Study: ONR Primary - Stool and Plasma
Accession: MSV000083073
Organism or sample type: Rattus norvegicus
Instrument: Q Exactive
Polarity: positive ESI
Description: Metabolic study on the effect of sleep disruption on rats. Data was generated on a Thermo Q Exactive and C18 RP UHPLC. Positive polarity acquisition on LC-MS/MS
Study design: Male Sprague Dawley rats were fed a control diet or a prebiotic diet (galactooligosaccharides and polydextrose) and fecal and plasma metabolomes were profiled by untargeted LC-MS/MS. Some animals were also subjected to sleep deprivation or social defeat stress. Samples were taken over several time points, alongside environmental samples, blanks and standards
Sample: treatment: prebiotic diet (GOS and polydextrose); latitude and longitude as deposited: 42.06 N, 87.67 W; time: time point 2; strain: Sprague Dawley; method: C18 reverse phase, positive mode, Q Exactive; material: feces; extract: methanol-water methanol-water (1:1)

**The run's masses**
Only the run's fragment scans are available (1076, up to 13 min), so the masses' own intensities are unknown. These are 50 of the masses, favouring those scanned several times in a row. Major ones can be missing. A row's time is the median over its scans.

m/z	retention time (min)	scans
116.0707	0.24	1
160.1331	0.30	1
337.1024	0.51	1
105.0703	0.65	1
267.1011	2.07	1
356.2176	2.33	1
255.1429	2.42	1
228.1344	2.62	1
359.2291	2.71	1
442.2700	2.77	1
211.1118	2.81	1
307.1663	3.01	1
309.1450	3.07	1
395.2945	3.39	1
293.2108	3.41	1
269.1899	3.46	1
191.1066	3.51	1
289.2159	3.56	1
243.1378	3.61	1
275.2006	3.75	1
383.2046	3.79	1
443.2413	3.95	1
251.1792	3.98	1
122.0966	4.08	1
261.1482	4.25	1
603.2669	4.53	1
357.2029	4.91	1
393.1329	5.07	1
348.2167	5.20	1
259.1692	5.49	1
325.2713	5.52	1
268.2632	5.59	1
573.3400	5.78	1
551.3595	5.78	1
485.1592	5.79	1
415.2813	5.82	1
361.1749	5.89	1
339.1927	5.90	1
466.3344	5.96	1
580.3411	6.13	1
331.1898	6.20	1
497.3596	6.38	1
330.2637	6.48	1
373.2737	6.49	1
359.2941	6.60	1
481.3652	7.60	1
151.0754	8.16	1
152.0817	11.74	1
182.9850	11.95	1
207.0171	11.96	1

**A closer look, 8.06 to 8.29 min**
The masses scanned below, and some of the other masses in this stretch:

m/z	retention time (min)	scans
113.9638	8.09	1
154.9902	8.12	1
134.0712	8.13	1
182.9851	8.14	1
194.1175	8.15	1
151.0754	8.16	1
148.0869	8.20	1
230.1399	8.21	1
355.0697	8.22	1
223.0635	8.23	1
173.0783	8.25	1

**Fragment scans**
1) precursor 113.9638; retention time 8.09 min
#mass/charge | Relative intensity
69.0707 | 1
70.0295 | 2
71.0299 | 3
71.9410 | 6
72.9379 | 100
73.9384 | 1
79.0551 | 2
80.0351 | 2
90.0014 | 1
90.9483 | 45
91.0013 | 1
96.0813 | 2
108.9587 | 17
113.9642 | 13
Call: Probably not a sample metabolite as such: iron adduct ion, FeC2H4NO+.

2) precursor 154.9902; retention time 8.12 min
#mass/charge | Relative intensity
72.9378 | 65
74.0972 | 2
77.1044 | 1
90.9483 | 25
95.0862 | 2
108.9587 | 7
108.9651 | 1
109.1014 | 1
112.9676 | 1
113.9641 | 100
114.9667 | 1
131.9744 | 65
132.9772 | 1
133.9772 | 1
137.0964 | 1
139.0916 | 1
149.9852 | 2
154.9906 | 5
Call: Likely inorganic or metal-containing ion.

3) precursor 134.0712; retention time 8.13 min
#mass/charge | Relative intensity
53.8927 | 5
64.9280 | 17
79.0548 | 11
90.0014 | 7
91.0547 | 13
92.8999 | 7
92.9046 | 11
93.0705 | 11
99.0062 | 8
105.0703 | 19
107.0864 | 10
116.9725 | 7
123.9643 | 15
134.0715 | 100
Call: Composition C7H8N3+; not identified further. This scan alone may not settle the call.

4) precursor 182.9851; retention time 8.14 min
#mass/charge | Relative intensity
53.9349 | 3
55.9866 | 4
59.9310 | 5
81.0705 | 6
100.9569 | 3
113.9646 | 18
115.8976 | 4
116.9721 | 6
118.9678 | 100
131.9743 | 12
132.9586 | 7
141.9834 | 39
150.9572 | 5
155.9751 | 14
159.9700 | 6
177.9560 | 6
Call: Likely inorganic or metal-containing ion.

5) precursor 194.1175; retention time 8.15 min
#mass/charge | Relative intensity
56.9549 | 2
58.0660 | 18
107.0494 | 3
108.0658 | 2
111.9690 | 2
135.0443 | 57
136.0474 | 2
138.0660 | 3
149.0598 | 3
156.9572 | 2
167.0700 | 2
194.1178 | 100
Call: Tentatively (4-carboxyphenyl)methyl-trimethylazanium, C[N+](C)(C)Cc1ccc(C(=O)O)cc1 (C11H16NO2, [M]+).
Peak formulas, by exact mass:
  58.0660 C3H8N+
  107.0494 C7H7O+ (C4H9NO lost)
  135.0443 C8H7O2+ (C3H9N lost)
  149.0598 C9H9O2+ (C2H7N lost)
  194.1178 C11H16NO2+ precursor
Ranked candidates for C11H16NO2 [M]+:
  (4-carboxyphenyl)methyl-trimethylazanium, C[N+](C)(C)Cc1ccc(C(=O)O)cc1, p=0.57
  (3-carboxyphenyl)methyl-trimethylazanium, C[N+](C)(C)Cc1cccc(C(=O)O)c1, p=0.06
  not listed, p=0.37

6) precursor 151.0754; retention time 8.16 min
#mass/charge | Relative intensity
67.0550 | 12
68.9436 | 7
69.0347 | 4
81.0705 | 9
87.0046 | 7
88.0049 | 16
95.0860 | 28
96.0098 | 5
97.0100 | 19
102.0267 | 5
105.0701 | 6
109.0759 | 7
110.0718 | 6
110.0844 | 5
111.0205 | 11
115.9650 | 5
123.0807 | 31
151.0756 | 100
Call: Composition C9H11O2+; not identified further.

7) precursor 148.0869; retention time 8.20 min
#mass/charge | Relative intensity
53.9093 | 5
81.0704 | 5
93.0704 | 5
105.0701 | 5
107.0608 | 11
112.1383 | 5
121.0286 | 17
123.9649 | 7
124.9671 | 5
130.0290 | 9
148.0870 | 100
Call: Tentative composition C8H10N3+. May be an in-source fragment.

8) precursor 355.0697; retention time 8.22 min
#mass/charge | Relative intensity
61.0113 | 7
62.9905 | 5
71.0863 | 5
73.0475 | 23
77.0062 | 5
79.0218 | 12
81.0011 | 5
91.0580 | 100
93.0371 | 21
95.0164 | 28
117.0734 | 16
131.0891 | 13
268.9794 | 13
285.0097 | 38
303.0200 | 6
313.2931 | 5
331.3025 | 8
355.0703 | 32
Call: Likely siloxane background ion. This scan alone may not settle the call.

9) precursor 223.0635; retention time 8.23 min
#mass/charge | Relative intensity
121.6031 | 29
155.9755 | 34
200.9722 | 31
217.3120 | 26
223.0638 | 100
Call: Likely inorganic or metal-containing ion. This scan alone may not settle the call.

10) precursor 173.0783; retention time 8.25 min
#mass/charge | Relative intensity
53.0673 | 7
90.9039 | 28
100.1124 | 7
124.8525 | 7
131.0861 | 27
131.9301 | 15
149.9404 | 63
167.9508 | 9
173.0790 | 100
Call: Tentative composition C6H14NaO4+.

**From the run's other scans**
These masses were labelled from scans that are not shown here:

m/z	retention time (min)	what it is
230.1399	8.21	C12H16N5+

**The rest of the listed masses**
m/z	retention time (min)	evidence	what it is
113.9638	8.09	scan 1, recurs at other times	probably an iron adduct ion (perhaps background, or a peak's tail)
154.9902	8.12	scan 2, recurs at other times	probably an inorganic or metal-containing ion (perhaps background, or a peak's tail)
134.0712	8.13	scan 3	probably C7H8N3+
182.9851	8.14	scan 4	probably an inorganic or metal-containing ion
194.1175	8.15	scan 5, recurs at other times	tentatively (4-carboxyphenyl)methyl-trimethylazanium, C11H16NO2 [M]+, usually a lab contaminant (perhaps background, or a peak's tail)
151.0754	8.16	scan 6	probably C9H11O2+
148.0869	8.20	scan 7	tentatively C8H10N3+
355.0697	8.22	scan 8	probably a siloxane background ion
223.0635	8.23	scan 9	probably an inorganic or metal-containing ion
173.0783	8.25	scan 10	tentatively C6H14NaO4+